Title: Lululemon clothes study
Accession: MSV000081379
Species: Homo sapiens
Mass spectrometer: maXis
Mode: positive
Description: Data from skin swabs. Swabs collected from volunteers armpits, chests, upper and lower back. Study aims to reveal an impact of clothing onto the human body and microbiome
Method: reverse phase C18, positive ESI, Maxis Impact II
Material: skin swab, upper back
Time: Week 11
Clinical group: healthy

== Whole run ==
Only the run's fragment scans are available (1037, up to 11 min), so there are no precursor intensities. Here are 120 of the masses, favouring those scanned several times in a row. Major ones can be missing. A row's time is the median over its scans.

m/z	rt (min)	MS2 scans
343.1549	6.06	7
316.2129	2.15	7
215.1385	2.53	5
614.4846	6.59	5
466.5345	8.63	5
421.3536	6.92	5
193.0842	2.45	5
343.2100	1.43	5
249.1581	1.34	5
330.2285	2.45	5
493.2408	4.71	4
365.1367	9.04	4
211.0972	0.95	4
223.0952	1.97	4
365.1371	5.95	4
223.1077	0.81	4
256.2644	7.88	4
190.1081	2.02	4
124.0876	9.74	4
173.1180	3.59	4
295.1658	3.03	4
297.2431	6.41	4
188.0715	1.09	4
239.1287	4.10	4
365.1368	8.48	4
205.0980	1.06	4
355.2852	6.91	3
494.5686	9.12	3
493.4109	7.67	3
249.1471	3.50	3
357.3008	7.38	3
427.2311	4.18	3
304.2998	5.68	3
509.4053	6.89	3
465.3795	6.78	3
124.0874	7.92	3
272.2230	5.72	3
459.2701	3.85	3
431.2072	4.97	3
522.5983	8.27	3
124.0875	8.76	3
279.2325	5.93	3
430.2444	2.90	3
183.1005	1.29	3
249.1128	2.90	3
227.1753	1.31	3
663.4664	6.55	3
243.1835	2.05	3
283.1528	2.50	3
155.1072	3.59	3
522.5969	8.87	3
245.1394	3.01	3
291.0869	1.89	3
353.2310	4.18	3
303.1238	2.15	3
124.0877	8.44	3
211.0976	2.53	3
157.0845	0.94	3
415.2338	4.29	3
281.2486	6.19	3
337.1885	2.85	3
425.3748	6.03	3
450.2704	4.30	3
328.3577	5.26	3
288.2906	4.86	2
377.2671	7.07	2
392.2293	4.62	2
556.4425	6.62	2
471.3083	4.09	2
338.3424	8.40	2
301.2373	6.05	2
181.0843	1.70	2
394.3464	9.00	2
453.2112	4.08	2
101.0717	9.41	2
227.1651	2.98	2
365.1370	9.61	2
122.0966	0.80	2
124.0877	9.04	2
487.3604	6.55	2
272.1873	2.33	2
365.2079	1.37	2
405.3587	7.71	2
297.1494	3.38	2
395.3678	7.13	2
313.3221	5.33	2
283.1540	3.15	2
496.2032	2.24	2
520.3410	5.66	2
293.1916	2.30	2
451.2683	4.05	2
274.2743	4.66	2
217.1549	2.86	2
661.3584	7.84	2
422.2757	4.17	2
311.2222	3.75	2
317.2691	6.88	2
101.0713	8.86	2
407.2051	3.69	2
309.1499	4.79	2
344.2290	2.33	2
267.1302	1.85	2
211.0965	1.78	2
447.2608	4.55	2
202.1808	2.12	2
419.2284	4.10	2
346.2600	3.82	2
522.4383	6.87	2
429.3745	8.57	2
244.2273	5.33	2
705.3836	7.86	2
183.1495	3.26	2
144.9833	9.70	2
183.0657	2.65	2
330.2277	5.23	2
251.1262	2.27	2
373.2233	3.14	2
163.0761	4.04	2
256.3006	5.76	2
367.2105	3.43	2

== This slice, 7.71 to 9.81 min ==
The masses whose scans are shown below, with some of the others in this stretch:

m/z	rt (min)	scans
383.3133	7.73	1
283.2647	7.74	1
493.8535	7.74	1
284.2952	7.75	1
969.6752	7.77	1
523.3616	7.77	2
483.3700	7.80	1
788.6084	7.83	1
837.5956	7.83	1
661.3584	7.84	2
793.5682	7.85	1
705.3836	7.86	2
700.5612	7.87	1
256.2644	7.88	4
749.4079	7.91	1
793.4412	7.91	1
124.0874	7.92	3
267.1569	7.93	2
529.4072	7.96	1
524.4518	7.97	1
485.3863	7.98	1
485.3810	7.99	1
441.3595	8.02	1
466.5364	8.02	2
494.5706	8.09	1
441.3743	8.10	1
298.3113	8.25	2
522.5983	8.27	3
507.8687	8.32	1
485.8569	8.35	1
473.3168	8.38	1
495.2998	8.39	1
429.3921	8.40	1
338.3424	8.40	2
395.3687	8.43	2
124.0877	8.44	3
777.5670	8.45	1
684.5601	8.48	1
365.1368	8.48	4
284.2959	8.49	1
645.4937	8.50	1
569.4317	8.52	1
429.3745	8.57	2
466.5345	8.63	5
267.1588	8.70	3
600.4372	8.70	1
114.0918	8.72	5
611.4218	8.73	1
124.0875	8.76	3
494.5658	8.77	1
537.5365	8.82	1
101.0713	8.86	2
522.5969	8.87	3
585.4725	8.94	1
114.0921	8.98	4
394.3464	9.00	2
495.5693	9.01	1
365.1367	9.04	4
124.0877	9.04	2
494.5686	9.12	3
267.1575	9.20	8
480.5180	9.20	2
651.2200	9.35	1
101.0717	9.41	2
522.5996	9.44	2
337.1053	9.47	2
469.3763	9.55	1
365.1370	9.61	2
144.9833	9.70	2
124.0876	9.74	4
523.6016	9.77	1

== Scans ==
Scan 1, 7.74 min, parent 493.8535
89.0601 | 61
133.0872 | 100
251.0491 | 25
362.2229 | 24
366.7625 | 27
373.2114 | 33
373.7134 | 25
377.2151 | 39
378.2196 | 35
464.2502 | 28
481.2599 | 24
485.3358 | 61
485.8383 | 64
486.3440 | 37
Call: Fragments with one fitting formula: 89.0601 C4H9O2+. Commonly read as 89.0601 (polyethylene glycol unit), though other structures fit. No formula scored well. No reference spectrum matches.

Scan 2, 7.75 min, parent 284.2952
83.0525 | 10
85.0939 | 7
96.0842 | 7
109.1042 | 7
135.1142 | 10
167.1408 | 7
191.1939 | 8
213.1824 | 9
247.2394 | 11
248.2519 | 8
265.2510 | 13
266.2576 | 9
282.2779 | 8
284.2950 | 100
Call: Best ion formula, uncertain: C18H38NO+.

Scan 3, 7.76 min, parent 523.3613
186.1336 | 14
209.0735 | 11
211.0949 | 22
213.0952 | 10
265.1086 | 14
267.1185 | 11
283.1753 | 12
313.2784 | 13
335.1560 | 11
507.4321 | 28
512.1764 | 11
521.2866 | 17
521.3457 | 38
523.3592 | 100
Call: Best ion formula, uncertain: C28H52NaO7+. Another ion of the same compound would help confirm this.

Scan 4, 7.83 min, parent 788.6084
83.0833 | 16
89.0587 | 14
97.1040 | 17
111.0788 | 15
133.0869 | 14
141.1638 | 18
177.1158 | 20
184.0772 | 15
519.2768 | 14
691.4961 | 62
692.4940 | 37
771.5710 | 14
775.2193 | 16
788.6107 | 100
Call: Fragments with one fitting formula: 141.1638 C10H21+, 89.0587 C4H9O2+. Commonly read as 89.0587 (polyethylene glycol unit), though other structures fit. No formula scored well. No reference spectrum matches.

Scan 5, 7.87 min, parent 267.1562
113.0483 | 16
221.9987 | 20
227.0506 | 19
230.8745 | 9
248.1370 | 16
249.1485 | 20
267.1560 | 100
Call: Best ion formula, uncertain: C15H23O4+. This scan alone may not settle the call.

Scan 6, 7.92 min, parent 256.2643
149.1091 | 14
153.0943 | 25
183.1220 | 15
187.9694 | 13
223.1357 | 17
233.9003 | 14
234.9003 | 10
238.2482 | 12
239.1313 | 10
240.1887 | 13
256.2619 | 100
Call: Best ion formula, uncertain: C16H34NO+. This scan alone may not settle the call. Some main peaks are unassigned, so the spectrum may be mixed.

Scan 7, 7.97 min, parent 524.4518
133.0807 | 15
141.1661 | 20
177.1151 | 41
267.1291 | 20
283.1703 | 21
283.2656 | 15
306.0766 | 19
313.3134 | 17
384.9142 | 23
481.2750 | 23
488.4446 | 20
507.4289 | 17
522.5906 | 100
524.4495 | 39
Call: Neutral losses: NH3 to 507.4289. Best ion formula, uncertain: C28H62NO7+. Some main peaks are unassigned, so the spectrum may be mixed.

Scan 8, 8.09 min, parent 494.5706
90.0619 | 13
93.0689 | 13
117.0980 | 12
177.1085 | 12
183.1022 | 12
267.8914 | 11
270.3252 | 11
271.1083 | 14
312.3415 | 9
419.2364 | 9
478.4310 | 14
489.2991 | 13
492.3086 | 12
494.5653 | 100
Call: Best ion formula, uncertain: C34H72N+. This scan alone may not settle the call.

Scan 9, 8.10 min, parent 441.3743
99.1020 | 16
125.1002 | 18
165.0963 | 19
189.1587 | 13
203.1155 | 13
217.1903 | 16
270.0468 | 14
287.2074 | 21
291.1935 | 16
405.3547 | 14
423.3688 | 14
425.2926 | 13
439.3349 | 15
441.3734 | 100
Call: Neutral losses: 2 H2O to 405.3547. Best ion formula, uncertain: C30H49O2+. Some main peaks are unassigned, so the spectrum may be mixed.

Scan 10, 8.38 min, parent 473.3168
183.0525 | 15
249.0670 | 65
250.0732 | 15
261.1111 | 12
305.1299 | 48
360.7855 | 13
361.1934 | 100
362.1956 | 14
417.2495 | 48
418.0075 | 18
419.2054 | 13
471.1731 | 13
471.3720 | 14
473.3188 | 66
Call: Ion C29H46O3P+, likely [M+H]+ of C29H45O3P; structure open. This scan alone may not settle the call. (p = 0.87).
Candidates for C29H45O3P [M+H]+, with the chance of each:
- CC(C)(C)c1ccc(OP(C)(=O)Oc2ccc(C(C)(C)C)cc2C(C)(C)C)c(C(C)(C)C)c1: 22%
- bis(2,4-ditert-butylphenyl) methyl phosphite, COP(Oc1ccc(C(C)(C)C)cc1C(C)(C)C)Oc1ccc(C(C)(C)C)cc1C(C)(C)C: 12%
- Cc1cc(C(C)(C)C)c(OP(O)Oc2ccc(C(C)(C)C)cc2C(C)(C)C)c(C(C)(C)C)c1: 10%
- none of these: 56%

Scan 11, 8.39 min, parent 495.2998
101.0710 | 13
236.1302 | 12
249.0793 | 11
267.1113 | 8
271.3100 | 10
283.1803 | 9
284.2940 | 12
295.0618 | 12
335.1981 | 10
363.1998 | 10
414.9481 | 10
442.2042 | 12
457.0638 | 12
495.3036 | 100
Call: Comes out with scan 10, and the two masses fit one molecule, C29H45O3P, as [M+H]+ there and [M+Na]+ here. The ion is then C29H45NaO3P+.

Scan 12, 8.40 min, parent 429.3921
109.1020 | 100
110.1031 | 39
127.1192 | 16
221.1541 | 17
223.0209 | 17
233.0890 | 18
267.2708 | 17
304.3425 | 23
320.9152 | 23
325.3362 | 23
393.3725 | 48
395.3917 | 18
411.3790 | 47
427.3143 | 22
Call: Neutral losses: H2O to 411.3790, 2 H2O to 393.3725. Best ion formula, uncertain: C26H53O4+.

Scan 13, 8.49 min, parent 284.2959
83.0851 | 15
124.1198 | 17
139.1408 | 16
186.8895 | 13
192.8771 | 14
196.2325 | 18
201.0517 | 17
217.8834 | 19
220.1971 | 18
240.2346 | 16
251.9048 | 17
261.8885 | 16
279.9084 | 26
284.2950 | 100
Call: Best ion formula, uncertain: C18H38NO+. This scan alone may not settle the call. Some main peaks are unassigned, so the spectrum may be mixed.

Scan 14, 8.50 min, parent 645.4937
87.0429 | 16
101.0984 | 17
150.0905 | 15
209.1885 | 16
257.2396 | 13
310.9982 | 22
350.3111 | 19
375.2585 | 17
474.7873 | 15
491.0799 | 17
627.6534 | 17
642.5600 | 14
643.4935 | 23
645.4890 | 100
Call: Fragments with one fitting formula: 87.0429 C4H7O2+. No formula scored well. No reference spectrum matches.

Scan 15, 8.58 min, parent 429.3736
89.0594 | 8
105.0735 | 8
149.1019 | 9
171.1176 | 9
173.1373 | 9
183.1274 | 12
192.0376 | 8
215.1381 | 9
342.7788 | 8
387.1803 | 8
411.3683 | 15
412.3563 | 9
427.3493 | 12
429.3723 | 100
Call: Best ion formula, uncertain: C29H49O2+. This scan alone may not settle the call.

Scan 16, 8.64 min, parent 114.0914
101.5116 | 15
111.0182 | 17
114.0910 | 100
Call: Best ion formula, uncertain: C6H12NO+. This scan alone may not settle the call.

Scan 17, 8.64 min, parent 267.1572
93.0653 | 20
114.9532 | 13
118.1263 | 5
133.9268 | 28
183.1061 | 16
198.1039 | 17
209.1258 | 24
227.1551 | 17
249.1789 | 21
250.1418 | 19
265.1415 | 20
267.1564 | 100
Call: Composition C15H23O4+; not identified further. This scan alone may not settle the call.

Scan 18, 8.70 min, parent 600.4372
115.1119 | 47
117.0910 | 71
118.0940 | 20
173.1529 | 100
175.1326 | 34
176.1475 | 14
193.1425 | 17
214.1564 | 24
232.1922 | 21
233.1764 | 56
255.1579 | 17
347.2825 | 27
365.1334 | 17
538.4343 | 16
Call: Ranked ion formulas (unconfirmed): C33H63NO6P+ 0.25. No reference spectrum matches.

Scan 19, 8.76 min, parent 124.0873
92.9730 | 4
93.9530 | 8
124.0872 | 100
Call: Best ion formula, uncertain: C6H10N3+. This scan alone may not settle the call.

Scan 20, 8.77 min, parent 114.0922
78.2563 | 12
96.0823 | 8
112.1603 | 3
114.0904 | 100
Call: Neutral losses: H2O to 96.0823. Composition C6H12NO+; not identified further. This scan alone may not settle the call.

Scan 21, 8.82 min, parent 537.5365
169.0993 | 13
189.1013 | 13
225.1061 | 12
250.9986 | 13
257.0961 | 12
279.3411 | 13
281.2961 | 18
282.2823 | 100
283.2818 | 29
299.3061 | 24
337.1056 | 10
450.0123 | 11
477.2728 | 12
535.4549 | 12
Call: Composition C34H69N2O2+; not identified further. This scan alone may not settle the call.

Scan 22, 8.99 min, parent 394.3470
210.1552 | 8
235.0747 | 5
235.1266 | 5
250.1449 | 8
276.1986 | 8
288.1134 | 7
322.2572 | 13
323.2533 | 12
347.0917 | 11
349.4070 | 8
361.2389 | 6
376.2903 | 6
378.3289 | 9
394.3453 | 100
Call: Best ion formula, uncertain: C28H44N+. This scan alone may not settle the call.

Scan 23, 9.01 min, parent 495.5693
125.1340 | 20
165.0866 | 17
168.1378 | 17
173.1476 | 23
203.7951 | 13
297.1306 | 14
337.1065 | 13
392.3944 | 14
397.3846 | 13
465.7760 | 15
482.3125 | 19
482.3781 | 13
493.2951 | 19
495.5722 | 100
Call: Best ion formula, uncertain: C34H72N+. The selected precursor is its M+1 isotope peak.

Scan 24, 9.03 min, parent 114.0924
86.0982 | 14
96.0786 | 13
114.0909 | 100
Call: Neutral losses: CO to 86.0982. Composition C6H12NO+; not identified further. (p = 0.99).
Candidates for C6H11NO [M+H]+, with the chance of each:
- N-Formylpiperidine, O=CN1CCCCC1: 13%
- none of these: 87%

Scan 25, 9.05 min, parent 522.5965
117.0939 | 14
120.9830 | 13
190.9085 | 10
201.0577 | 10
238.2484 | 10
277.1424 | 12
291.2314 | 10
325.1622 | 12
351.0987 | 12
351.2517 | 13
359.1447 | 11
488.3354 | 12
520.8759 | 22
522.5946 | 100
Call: Best ion formula, uncertain: C36H76N+. Some main peaks are unassigned, so the spectrum may be mixed.

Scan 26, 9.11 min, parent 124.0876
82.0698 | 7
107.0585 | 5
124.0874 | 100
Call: Composition C6H10N3+; not identified further. This scan alone may not settle the call.

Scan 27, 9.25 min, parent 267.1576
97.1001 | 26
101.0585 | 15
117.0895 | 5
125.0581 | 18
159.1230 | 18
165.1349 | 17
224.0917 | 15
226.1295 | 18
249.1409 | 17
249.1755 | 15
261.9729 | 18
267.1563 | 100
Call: Best ion formula, uncertain: C15H23O4+. This scan alone may not settle the call.

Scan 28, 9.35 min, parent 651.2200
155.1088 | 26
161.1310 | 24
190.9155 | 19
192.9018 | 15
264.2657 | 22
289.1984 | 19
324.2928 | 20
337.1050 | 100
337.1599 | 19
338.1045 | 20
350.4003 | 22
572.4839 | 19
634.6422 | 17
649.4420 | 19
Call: Best ion formula, uncertain: C36H36NaO10+. Some main peaks are unassigned, so the spectrum may be mixed.

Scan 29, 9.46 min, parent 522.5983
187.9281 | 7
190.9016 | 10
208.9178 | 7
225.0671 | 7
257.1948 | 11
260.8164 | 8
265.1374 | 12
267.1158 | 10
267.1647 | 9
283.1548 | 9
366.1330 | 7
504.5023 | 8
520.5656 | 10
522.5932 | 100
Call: Best ion formula, uncertain: C36H76N+. This scan alone may not settle the call.

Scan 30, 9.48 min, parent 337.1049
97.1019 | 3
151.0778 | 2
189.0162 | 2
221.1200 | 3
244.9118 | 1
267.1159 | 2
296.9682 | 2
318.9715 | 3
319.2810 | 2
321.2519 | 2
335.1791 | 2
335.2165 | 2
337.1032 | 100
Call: Best ion formula, uncertain: C18H18NaO5+. Another ion of the same compound would help confirm this.

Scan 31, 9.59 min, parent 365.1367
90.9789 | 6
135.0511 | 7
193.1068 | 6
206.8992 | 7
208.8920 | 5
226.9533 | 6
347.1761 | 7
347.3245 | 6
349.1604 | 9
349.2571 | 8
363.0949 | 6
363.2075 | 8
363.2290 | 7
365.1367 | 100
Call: Best ion formula, uncertain: C20H22NaO5+. Another ion of the same compound would help confirm this.

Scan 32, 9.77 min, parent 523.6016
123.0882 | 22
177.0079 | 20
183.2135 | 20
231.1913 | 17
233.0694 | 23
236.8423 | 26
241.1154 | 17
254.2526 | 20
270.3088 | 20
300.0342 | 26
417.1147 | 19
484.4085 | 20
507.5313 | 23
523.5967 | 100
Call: Best ion formula, uncertain: C36H76N+. The selected precursor is its M+1 isotope peak.

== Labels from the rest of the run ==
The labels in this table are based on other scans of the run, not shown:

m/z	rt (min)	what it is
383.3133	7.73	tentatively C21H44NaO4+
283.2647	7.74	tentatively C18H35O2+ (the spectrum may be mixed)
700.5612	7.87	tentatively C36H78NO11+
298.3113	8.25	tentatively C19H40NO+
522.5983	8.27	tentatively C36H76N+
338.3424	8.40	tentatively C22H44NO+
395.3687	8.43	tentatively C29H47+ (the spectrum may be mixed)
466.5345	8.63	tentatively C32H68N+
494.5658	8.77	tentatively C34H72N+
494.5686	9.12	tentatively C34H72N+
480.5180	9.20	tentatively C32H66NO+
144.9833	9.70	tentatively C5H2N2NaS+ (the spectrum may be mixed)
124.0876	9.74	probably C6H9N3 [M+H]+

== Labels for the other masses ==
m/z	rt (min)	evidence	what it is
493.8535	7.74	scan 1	not assigned
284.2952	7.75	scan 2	tentatively C18H38NO+
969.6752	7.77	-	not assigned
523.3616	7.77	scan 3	tentatively C28H52NaO7+
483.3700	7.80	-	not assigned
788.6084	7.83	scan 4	not assigned
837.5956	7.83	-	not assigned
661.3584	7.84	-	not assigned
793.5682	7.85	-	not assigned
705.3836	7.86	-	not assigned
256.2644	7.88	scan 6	tentatively C16H34NO+ (the spectrum may be mixed)
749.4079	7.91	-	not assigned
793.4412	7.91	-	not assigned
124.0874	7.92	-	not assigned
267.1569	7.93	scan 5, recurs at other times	tentatively C15H23O4+ (perhaps background, or a peak's tail)
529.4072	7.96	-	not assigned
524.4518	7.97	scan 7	tentatively C28H62NO7+ (the spectrum may be mixed)
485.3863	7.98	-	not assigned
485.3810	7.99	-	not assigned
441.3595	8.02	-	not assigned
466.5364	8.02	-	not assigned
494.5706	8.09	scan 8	tentatively C34H72N+
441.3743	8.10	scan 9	tentatively C30H49O2+ (the spectrum may be mixed)
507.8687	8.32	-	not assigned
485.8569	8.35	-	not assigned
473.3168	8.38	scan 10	probably C29H45O3P [M+H]+
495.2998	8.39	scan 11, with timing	probably [M+Na]+ of the molecule that gives 473.3168 (C29H45O3P)
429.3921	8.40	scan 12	tentatively C26H53O4+
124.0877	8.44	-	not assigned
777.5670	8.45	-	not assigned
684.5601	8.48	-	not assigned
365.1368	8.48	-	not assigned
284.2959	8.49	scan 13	tentatively C18H38NO+ (the spectrum may be mixed)
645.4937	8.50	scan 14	not assigned
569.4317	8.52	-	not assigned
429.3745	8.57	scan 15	tentatively C29H49O2+
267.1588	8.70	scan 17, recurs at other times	probably C15H23O4+ (perhaps background, or a peak's tail)
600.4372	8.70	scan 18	not assigned
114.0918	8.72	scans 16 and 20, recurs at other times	tentatively C6H12NO+ (perhaps background, or a peak's tail)
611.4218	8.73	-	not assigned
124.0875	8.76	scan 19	tentatively C6H10N3+
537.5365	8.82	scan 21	probably C34H69N2O2+
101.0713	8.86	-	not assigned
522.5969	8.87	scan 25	tentatively C36H76N+ (the spectrum may be mixed)
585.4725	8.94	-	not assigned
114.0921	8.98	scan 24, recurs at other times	C6H12NO+ (perhaps background, or a peak's tail)
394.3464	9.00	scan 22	tentatively C28H44N+
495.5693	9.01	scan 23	perhaps an isotope peak of C34H72N+
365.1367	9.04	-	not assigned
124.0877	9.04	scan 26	probably C6H10N3+
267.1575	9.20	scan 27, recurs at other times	tentatively C15H23O4+ (perhaps background, or a peak's tail)
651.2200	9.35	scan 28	tentatively C36H36NaO10+ (the spectrum may be mixed)
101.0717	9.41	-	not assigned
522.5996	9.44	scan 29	tentatively C36H76N+
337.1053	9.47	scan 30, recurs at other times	tentatively C18H18NaO5+ (perhaps background, or a peak's tail)
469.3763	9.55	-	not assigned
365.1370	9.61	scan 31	tentatively C20H22NaO5+
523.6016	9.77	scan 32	perhaps an isotope peak of C36H76N+

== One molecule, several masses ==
- At 8.38 min, 2 masses probably come from one molecule, C29H45O3P: 473.3168 [M+H]+ and 495.2998 [M+Na]+.